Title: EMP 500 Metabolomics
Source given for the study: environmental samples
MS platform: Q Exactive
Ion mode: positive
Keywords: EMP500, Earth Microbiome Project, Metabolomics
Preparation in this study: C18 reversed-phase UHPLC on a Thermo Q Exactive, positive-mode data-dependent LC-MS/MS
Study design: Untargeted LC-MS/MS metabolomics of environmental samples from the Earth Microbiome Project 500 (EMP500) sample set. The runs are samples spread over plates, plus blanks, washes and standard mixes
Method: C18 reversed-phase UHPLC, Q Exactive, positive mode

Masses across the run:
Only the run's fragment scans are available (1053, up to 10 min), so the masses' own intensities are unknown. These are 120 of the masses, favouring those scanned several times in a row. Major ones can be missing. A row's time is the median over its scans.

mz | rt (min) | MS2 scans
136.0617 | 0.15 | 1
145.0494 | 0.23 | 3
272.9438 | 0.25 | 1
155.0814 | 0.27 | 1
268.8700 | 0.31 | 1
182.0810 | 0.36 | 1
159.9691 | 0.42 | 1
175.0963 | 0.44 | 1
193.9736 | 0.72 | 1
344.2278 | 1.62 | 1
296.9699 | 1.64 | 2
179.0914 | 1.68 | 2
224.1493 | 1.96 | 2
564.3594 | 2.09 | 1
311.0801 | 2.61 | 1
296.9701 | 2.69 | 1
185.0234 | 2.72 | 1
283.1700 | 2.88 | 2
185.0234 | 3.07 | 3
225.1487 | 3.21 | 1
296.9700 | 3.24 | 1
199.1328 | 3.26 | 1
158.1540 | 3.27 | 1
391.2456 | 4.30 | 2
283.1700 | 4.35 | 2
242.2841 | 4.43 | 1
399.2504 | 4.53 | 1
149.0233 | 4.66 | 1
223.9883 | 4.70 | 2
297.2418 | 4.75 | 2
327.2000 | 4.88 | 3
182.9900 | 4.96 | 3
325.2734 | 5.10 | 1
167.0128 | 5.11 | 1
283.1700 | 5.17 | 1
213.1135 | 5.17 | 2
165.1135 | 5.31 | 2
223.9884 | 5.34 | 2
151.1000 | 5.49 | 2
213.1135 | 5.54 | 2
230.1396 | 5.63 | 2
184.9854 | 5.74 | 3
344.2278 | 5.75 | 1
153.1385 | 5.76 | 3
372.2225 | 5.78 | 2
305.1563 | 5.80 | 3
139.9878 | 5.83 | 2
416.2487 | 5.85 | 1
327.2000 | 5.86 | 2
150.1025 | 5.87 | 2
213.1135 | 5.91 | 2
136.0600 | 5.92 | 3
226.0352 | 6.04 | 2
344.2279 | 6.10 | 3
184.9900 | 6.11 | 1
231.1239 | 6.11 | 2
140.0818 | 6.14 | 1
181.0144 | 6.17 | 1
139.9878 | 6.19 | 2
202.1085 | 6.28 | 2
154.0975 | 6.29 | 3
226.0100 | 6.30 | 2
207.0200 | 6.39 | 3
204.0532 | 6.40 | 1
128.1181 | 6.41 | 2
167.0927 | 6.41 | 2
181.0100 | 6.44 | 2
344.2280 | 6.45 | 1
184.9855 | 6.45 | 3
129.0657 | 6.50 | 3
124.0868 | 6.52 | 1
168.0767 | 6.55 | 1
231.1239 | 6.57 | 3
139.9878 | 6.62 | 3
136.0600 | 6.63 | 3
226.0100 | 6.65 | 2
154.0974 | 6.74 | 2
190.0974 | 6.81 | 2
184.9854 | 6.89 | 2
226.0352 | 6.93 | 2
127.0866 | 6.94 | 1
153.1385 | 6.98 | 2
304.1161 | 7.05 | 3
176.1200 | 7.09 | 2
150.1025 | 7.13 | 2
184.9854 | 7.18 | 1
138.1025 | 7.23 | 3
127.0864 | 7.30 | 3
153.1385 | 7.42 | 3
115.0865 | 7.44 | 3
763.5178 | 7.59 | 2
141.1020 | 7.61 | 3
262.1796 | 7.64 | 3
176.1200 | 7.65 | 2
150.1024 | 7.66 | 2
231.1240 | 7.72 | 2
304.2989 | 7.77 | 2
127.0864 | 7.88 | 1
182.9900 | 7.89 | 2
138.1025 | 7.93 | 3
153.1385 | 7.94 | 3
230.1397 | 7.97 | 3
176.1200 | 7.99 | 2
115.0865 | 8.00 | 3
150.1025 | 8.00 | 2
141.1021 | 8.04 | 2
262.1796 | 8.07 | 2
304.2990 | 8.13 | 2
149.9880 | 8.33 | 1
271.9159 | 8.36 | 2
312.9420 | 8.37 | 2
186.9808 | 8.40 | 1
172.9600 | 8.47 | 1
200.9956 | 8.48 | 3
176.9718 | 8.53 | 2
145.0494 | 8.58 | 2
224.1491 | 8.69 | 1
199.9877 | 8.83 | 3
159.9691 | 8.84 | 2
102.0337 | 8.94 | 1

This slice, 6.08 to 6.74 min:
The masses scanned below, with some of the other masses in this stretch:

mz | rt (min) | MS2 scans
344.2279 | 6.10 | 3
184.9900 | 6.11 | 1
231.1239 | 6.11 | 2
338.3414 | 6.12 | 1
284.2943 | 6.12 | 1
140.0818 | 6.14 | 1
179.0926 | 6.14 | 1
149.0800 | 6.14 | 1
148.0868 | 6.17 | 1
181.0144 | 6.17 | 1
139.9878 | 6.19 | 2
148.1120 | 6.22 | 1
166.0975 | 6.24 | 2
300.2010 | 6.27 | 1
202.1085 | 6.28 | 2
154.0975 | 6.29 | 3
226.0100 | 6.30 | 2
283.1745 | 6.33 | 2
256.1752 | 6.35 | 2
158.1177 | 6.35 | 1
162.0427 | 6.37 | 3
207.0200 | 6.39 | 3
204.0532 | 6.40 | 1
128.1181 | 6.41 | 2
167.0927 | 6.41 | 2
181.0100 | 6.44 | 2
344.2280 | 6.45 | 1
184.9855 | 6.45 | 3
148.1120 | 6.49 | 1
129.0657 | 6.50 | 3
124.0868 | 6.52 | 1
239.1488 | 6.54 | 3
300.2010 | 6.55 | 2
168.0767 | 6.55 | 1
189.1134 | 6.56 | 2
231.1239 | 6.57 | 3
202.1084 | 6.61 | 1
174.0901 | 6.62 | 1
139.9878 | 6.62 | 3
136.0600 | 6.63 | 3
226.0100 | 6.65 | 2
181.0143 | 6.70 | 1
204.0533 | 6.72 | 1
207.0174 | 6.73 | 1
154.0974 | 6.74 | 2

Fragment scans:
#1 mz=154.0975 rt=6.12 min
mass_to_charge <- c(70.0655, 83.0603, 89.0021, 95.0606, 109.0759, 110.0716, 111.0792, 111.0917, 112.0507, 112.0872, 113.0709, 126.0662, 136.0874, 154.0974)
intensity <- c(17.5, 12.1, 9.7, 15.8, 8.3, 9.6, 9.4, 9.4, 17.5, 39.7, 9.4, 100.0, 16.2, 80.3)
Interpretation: Ion C7H12N3O+, likely [M+H]+ of C7H11N3O; structure open.
Peak formulas, by exact mass:
  m/z 154.0974 C7H12N3O+ precursor
  m/z 136.0874 C7H10N3+ (H2O lost)
  m/z 126.0662 C5H8N3O+ (C2H4 lost)
  m/z 113.0709 C5H9N2O+ (C2H3N lost)
  m/z 112.0872 C5H10N3+ (C2H2O lost)
  m/z 112.0507 C4H6N3O+ (C3H6 lost)
  m/z 111.0917 C6H11N2+ (HNCO lost)
  m/z 110.0716 C5H8N3+ (C2H4O lost)
  m/z 109.0759 C6H9N2+ (CH3NO lost)
  m/z 95.0606 C5H7N2+ (C2H5NO lost)
  m/z 83.0603 C4H7N2+ (C3H5NO lost)
  m/z 70.0655 C4H8N+ (C3H4N2O lost)
Ranked candidates for C7H11N3O [M+H]+:
  N-Acetylhistamine, CC(=O)NCCc1c[nH]cn1, p=0.23
  other, p=0.77

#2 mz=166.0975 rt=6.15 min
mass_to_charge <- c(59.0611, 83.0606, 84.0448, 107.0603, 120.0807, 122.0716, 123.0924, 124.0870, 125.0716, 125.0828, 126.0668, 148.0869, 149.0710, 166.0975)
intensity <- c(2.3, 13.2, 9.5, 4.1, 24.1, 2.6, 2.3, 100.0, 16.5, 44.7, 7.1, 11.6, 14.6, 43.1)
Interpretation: Ion formula C8H12N3O+; adduct and structure open.
Peak formulas, by exact mass:
  m/z 166.0975 C8H12N3O+ precursor
  m/z 149.0710 C8H9N2O+ (NH3 lost)
  m/z 148.0869 C8H10N3+ (H2O lost)
  m/z 126.0668 C5H8N3O+ (C3H4 lost)
  m/z 125.0716 C6H9N2O+ (C2H3N lost)
  m/z 124.0870 C6H10N3+ (C2H2O lost)
  m/z 107.0603 C6H7N2+ (C2H5NO lost)
  m/z 84.0448 C4H6NO+ (C4H6N2 lost)
  m/z 83.0606 C4H7N2+ (C4H5NO lost)

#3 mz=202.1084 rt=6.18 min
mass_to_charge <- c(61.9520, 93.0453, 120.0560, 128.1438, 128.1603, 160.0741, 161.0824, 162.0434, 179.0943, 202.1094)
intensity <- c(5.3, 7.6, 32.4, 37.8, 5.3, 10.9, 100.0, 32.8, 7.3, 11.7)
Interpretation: Ion formula C10H12N5+; adduct and structure open.
Peak formulas, by exact mass:
  m/z 202.1094 C10H12N5+ precursor
  m/z 161.0824 C8H9N4+ (C2H3N lost)
  m/z 160.0741 C8H8N4+•
  m/z 120.0560 C6H6N3+ (C4H6N2 lost)
  m/z 93.0453 C5H5N2+ (C5H7N3 lost)

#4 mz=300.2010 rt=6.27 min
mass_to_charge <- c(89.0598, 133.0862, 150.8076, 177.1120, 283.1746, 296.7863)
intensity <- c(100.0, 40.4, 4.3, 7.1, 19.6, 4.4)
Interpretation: C12H26O7, seen as [M+NH4]+; assigned to Hexaethylene glycol, OCCOCCOCCOCCOCCOCCO.
Peak formulas, by exact mass:
  m/z 283.1746 C12H27O7+ (NH3 lost)
  m/z 133.0862 C6H13O3+ (*CCOCCOCCO)
  m/z 89.0598 C4H9O2+ (*CCOCCO)
Ranked candidates for C12H26O7 [M+NH4]+:
  Hexaethylene glycol, OCCOCCOCCOCCOCCOCCO, p=0.93
  other, p=0.07

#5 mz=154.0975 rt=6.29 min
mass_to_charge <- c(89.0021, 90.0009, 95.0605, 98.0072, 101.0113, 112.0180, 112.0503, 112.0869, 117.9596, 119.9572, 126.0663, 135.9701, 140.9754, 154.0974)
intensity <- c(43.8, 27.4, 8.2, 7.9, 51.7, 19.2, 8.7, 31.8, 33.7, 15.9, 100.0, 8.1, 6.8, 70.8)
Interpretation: Ion C7H12N3O+, likely [M+H]+ of C7H11N3O; structure open.

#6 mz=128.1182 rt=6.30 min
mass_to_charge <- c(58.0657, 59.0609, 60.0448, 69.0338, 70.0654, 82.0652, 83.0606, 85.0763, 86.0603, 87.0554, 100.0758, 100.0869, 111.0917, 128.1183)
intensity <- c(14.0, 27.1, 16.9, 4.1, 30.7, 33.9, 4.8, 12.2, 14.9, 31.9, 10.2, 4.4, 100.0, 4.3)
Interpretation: Ion formula C6H14N3+; adduct and structure open.
Peak formulas, by exact mass:
  m/z 128.1183 C6H14N3+ precursor
  m/z 111.0917 C6H11N2+ (NH3 lost)
  m/z 100.0869 C4H10N3+ (C2H4 lost)
  m/z 85.0763 C4H9N2+ (C2H5N lost)
  m/z 83.0606 C4H7N2+ (C2H7N lost)
  m/z 82.0652 C5H8N+ (CH6N2 lost)
  m/z 70.0654 C4H8N+ (C2H6N2 lost)
  m/z 59.0609 C2H7N2+ (C4H7N lost)
  m/z 58.0657 C3H8N+ (C3H6N2 lost)

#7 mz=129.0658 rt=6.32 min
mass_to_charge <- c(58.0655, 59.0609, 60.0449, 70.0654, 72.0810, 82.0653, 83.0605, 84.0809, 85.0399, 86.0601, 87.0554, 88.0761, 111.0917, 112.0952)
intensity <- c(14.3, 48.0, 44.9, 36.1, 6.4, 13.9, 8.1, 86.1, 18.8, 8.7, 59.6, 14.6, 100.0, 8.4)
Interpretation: Ion formula C5H9N2O2+; adduct and structure open.
Peak formulas, by exact mass:
  m/z 87.0554 C3H7N2O+ (C2H2O lost)
  m/z 86.0601 C4H8NO+ (HNCO lost)
  m/z 85.0399 C3H5N2O+ (C2H4O lost)
  m/z 83.0605 C4H7N2+ (CH2O2 lost)
  m/z 70.0654 C4H8N+ (CHNO2 lost)
  m/z 60.0449 C2H6NO+ (C3H3NO lost)
  m/z 59.0609 C2H7N2+ (C3H2O2 lost)
  m/z 58.0655 C3H8N+ (C2HNO2 lost)

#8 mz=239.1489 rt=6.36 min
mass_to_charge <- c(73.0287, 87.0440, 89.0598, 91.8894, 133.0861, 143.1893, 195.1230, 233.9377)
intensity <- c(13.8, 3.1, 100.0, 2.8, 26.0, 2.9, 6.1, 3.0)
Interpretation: Ion formula C10H23O6+; adduct and structure open. Class: Organooxygen compounds. May be an in-source fragment.
Peak formulas, by exact mass:
  m/z 195.1230 C8H19O5+ (C2H4O lost)
  m/z 133.0861 C6H13O3+ (C4H10O3 lost)
  m/z 89.0598 C4H9O2+ (C6H14O4 lost)
  m/z 73.0287 C3H5O2+

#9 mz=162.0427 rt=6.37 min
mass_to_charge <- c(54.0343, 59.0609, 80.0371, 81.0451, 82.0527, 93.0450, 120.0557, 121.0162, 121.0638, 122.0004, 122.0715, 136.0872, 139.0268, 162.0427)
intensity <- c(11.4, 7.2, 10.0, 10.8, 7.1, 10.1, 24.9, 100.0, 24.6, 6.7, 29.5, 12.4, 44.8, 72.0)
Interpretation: Probably not a sample metabolite as such: calcium adduct ion, CaC2H10N4O2+.

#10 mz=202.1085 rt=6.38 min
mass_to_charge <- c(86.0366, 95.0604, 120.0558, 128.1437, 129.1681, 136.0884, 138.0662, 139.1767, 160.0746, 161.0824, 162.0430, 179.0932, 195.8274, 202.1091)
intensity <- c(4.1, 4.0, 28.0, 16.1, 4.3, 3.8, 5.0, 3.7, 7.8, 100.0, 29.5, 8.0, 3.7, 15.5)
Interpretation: Ion formula C10H12N5+; adduct and structure open.
Peak formulas, by exact mass:
  m/z 202.1091 C10H12N5+ precursor
  m/z 161.0824 C8H9N4+ (C2H3N lost)
  m/z 120.0558 C6H6N3+ (C4H6N2 lost)
  m/z 95.0604 C5H7N2+ (C5H5N3 lost)

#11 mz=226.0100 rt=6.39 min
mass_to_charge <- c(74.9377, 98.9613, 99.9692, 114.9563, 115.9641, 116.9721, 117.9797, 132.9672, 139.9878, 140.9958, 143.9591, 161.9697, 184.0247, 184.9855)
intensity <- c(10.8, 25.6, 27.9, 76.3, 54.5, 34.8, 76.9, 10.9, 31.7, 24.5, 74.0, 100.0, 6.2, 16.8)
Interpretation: Likely inorganic or metal-containing ion.

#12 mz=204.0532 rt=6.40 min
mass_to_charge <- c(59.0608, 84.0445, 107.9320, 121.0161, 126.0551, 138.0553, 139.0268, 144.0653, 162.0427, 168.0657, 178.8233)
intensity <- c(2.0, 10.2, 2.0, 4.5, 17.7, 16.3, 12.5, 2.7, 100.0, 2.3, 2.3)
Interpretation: Ion C8H11KN3O+, likely [M+K]+ of C8H11N3O; structure open. Another ion of the same compound would help confirm this.
Peak formulas, by exact mass:
  m/z 162.0427 C6H9KN3+ (C2H2O lost)
  m/z 139.0268 C4H8KN2O+ (C4H3N lost)
  m/z 121.0161 C4H6KN2+ (C4H5NO lost)
  m/z 84.0445 C4H6NO+ (C4H5KN2 lost)

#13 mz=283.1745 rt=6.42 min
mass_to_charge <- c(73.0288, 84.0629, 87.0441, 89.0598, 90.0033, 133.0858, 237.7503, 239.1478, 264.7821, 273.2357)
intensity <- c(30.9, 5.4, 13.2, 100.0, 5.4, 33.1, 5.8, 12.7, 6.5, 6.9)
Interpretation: Tentatively Hexaethylene glycol, OCCOCCOCCOCCOCCOCCO (C12H26O7, [M+H]+). Class: Organooxygen compounds.
Peak formulas, by exact mass:
  m/z 239.1478 C10H23O6+ (C2H4O lost)
  m/z 133.0858 C6H13O3+ (C6H14O4 lost)
  m/z 89.0598 C4H9O2+ (C8H18O5 lost)
  m/z 87.0441 C4H7O2+
  m/z 73.0288 C3H5O2+
Ranked candidates for C12H26O7 [M+H]+:
  Hexaethylene glycol, OCCOCCOCCOCCOCCOCCO, p=0.59
  other, p=0.41

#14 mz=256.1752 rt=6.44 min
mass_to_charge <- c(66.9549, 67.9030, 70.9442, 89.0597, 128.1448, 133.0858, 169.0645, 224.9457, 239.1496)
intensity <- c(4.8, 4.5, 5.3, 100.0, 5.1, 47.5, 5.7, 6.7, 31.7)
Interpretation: Likely pentaethylene glycol, OCCOCCOCCOCCOCCO (C10H22O6, [M+NH4]+). Class: Organooxygen compounds.
Peak formulas, by exact mass:
  m/z 239.1496 C10H23O6+ (NH3 lost)
  m/z 133.0858 C6H13O3+ (*CCOCCOCCO)
  m/z 89.0597 C4H9O2+ (*CCOCCO)
Ranked candidates for C10H22O6 [M+NH4]+:
  pentaethylene glycol, OCCOCCOCCOCCOCCO, p=0.89
  other, p=0.11

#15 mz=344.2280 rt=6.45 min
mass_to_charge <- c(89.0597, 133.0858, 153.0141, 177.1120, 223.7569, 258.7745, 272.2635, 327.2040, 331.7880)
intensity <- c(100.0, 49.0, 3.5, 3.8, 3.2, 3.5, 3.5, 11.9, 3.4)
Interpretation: C14H30O8, seen as [M+NH4]+; assigned to heptaethylene glycol, OCCOCCOCCOCCOCCOCCOCCO.
Peak formulas, by exact mass:
  m/z 133.0858 C6H13O3+ (*CCOCCOCCO)
  m/z 89.0597 C4H9O2+ (*CCOCCO)
Ranked candidates for C14H30O8 [M+NH4]+:
  heptaethylene glycol, OCCOCCOCCOCCOCCOCCOCCO, p=0.94
  other, p=0.06

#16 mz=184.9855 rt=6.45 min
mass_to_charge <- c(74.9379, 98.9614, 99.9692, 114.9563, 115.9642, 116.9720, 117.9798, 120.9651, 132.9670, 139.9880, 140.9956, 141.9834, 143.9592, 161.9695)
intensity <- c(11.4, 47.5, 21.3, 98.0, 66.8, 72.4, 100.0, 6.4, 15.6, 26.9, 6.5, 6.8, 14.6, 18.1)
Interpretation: Likely inorganic or metal-containing ion.

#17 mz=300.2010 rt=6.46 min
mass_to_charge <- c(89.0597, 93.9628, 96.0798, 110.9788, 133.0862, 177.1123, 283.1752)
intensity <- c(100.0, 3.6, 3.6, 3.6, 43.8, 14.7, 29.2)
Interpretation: C12H26O7, seen as [M+NH4]+; assigned to Hexaethylene glycol, OCCOCCOCCOCCOCCOCCO.
Peak formulas, by exact mass:
  m/z 283.1752 C12H27O7+ (NH3 lost)
  m/z 133.0862 C6H13O3+ (*CCOCCOCCO)
  m/z 89.0597 C4H9O2+ (*CCOCCO)
Ranked candidates for C12H26O7 [M+NH4]+:
  Hexaethylene glycol, OCCOCCOCCOCCOCCOCCO, p=0.94
  other, p=0.06

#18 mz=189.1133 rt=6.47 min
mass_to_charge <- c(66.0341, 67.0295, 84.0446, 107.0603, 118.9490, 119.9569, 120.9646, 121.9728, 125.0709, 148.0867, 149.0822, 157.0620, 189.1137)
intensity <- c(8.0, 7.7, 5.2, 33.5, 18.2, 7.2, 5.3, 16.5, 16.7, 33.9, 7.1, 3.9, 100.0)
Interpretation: Ion formula C10H13N4+; adduct and structure open.
Peak formulas, by exact mass:
  m/z 189.1137 C10H13N4+ precursor
  m/z 149.0822 C7H9N4+ (C3H4 lost)
  m/z 148.0867 C8H10N3+ (C2H3N lost)
  m/z 107.0603 C6H7N2+ (C4H6N2 lost)
  m/z 67.0295 C3H3N2+ (C7H10N2 lost)
  m/z 66.0341 C4H4N+ (C6H9N3 lost)

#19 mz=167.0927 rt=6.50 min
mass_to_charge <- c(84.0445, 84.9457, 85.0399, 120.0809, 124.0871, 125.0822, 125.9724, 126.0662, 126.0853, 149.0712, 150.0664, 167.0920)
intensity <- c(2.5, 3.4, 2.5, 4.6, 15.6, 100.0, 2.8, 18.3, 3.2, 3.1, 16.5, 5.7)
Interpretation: Ion formula C7H11N4O+; adduct and structure open.
Peak formulas, by exact mass:
  m/z 167.0920 C7H11N4O+ precursor
  m/z 150.0664 C7H8N3O+ (NH3 lost)
  m/z 126.0662 C5H8N3O+ (C2H3N lost)
  m/z 125.0822 C5H9N4+ (C2H2O lost)
  m/z 124.0871 C6H10N3+ (HNCO lost)

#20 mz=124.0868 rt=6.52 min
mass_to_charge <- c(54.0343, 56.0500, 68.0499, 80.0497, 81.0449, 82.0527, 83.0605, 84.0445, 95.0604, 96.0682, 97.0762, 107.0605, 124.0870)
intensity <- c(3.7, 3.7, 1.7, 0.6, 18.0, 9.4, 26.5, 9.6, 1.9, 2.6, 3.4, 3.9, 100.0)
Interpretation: Ion formula C6H10N3+; adduct and structure open.
Peak formulas, by exact mass:
  m/z 124.0870 C6H10N3+ precursor
  m/z 107.0605 C6H7N2+ (NH3 lost)
  m/z 97.0762 C5H9N2+ (HCN lost)
  m/z 95.0604 C5H7N2+ (CH3N lost)
  m/z 83.0605 C4H7N2+ (C2H3N lost)
  m/z 81.0449 C4H5N2+ (C2H5N lost)
  m/z 68.0499 C4H6N+ (C2H4N2 lost)
  m/z 56.0500 C3H6N+ (C3H4N2 lost)
  m/z 54.0343 C3H4N+ (C3H6N2 lost)

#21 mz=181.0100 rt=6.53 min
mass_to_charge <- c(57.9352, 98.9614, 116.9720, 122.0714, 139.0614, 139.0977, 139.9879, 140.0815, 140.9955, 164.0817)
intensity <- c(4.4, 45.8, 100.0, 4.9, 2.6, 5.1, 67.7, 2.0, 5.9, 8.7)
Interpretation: Likely inorganic or metal-containing ion. A better scan would help confirm this.

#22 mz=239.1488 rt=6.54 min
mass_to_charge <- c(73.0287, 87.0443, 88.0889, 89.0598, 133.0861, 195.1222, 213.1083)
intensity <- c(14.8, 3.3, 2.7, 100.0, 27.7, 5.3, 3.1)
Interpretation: Ion formula C10H23O6+; adduct and structure open. Class: Organooxygen compounds. May be an in-source fragment.
Peak formulas, by exact mass:
  m/z 195.1222 C8H19O5+ (C2H4O lost)
  m/z 133.0861 C6H13O3+ (C4H10O3 lost)
  m/z 89.0598 C4H9O2+ (C6H14O4 lost)
  m/z 73.0287 C3H5O2+

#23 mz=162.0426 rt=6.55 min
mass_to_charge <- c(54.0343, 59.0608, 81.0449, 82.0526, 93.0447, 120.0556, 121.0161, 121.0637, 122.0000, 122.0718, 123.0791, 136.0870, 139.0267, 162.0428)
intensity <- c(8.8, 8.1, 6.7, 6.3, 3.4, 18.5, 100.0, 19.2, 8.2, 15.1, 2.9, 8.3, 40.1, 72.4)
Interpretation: Ion formula C6H9KN3+; adduct and structure open. Another ion of the same compound would help confirm this.
Peak formulas, by exact mass:
  m/z 162.0428 C6H9KN3+ precursor
  m/z 122.0718 C6H8N3+ (HK lost)
  m/z 121.0161 C4H6KN2+ (C2H3N lost)
  m/z 81.0449 C4H5N2+ (C2H4KN lost)
  m/z 59.0608 C2H7N2+ (C4H2KN lost)
  m/z 54.0343 C3H4N+ (C3H5KN2 lost)

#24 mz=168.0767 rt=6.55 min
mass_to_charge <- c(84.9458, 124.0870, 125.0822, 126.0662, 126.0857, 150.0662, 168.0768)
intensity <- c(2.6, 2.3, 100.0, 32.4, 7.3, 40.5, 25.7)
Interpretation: Ion C7H10N3O2+, likely [M+H]+ of C7H9N3O2; structure open. Some main peaks are unassigned, so the spectrum may be mixed.

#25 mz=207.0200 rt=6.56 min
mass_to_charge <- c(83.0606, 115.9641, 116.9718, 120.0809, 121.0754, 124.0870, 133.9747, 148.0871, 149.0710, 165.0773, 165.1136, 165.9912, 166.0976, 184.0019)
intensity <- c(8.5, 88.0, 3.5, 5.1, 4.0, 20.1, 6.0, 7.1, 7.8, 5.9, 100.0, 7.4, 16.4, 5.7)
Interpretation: No formula scored well. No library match.

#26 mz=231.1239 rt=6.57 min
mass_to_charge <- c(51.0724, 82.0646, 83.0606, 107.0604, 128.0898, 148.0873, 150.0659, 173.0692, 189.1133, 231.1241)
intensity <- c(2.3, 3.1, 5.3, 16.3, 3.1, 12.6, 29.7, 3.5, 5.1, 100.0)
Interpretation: Ion C12H15N4O+, likely [M+H]+ of C12H14N4O; structure open.
Peak formulas, by exact mass:
  m/z 231.1241 C12H15N4O+ precursor
  m/z 189.1133 C10H13N4+ (C2H2O lost)
  m/z 150.0659 C7H8N3O+ (C5H7N lost)
  m/z 148.0873 C8H10N3+ (C4H5NO lost)
  m/z 107.0604 C6H7N2+ (C6H8N2O lost)
  m/z 83.0606 C4H7N2+ (C8H8N2O lost)
  m/z 82.0646 C5H8N+ (C7H7N3O lost)
Ranked candidates for C12H14N4O [M+H]+:
  Cc1cc(-n2c(C)nc(C)cc2=O)nc(C)n1 (in silico), p=0.06
  Cc1cc(N2N=C(C3CC3)CC2=O)nc(C)n1, p=0.04
  other, p=0.90

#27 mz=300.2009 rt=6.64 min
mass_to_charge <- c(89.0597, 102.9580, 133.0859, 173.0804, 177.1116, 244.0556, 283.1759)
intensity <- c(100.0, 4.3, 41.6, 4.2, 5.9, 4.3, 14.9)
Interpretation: C12H26O7, seen as [M+NH4]+; assigned to Hexaethylene glycol, OCCOCCOCCOCCOCCOCCO.
Peak formulas, by exact mass:
  m/z 283.1759 C12H27O7+ (NH3 lost)
  m/z 133.0859 C6H13O3+ (*CCOCCOCCO)
  m/z 89.0597 C4H9O2+ (*CCOCCO)
Ranked candidates for C12H26O7 [M+NH4]+:
  Hexaethylene glycol, OCCOCCOCCOCCOCCOCCO, p=0.93
  other, p=0.07

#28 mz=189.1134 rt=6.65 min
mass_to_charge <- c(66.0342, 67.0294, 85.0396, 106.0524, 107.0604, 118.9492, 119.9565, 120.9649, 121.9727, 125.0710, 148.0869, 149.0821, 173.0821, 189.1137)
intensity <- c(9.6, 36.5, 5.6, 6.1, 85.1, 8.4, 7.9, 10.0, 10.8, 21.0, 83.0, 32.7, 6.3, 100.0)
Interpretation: Best ion formula, uncertain: C10H13N4+.
Peak formulas, by exact mass:
  m/z 189.1137 C10H13N4+ precursor
  m/z 173.0821 C9H9N4+ (CH4 lost)
  m/z 149.0821 C7H9N4+ (C3H4 lost)
  m/z 148.0869 C8H10N3+ (C2H3N lost)
  m/z 107.0604 C6H7N2+ (C4H6N2 lost)
  m/z 67.0294 C3H3N2+ (C7H10N2 lost)
  m/z 66.0342 C4H4N+ (C6H9N3 lost)

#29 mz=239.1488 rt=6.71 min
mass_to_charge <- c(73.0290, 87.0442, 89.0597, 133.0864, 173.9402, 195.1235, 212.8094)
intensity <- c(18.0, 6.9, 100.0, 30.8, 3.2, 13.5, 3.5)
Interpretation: Ion formula C10H23O6+; adduct and structure open. Class: Organooxygen compounds. May be an in-source fragment.
Peak formulas, by exact mass:
  m/z 195.1235 C8H19O5+ (C2H4O lost)
  m/z 133.0864 C6H13O3+ (C4H10O3 lost)
  m/z 89.0597 C4H9O2+ (C6H14O4 lost)
  m/z 87.0442 C4H7O2+
  m/z 73.0290 C3H5O2+

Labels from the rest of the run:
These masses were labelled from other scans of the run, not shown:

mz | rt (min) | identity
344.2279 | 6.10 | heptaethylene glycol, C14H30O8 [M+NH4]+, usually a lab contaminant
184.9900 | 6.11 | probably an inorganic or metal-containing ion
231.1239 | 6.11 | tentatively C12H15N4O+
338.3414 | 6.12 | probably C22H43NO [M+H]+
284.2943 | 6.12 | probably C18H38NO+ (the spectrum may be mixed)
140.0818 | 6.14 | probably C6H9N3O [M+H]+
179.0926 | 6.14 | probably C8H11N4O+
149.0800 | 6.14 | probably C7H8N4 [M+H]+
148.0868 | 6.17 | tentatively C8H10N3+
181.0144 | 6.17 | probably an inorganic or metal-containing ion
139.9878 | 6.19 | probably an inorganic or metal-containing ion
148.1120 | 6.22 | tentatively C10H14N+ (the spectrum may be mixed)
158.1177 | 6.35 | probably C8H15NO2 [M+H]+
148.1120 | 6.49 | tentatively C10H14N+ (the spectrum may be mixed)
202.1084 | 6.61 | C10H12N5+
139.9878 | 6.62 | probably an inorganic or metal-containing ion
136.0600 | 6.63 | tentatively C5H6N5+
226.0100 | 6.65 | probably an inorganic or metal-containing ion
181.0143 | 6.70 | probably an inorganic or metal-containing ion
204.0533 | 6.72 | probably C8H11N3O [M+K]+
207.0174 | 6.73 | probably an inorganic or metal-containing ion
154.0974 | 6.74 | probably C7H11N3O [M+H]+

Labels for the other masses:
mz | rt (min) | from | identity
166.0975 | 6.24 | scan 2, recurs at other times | C8H12N3O+ (perhaps background, or a peak's tail)
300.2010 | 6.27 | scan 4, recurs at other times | Hexaethylene glycol, C12H26O7 [M+NH4]+, usually a lab contaminant (perhaps background, or a peak's tail)
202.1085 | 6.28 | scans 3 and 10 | C10H12N5+
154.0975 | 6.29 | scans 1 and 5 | probably C7H11N3O [M+H]+
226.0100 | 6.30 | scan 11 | probably an inorganic or metal-containing ion
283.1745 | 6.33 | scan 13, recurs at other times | tentatively Hexaethylene glycol, C12H26O7 [M+H]+, usually a lab contaminant (perhaps background, or a peak's tail)
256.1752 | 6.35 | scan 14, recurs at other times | likely pentaethylene glycol, C10H22O6 [M+NH4]+, usually a lab contaminant (perhaps background, or a peak's tail)
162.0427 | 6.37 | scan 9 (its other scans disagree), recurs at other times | probably a calcium adduct ion (perhaps background, or a peak's tail)
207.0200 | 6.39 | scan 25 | unknown
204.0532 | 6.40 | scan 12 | probably C8H11N3O [M+K]+
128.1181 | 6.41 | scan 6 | C6H14N3+
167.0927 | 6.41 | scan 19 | C7H11N4O+
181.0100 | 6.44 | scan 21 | probably an inorganic or metal-containing ion
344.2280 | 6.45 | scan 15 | heptaethylene glycol, C14H30O8 [M+NH4]+, usually a lab contaminant
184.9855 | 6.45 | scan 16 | probably an inorganic or metal-containing ion
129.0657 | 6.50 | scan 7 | C5H9N2O2+
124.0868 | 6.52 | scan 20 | C6H10N3+
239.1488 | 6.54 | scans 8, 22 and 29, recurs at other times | C10H23O6+ (perhaps background, or a peak's tail)
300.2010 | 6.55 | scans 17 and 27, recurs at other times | Hexaethylene glycol, C12H26O7 [M+NH4]+, usually a lab contaminant (perhaps background, or a peak's tail)
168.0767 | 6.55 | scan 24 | probably C7H9N3O2 [M+H]+ (the spectrum may be mixed)
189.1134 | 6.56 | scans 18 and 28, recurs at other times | C10H13N4+ (perhaps background, or a peak's tail)
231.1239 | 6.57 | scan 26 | probably C12H14N4O [M+H]+
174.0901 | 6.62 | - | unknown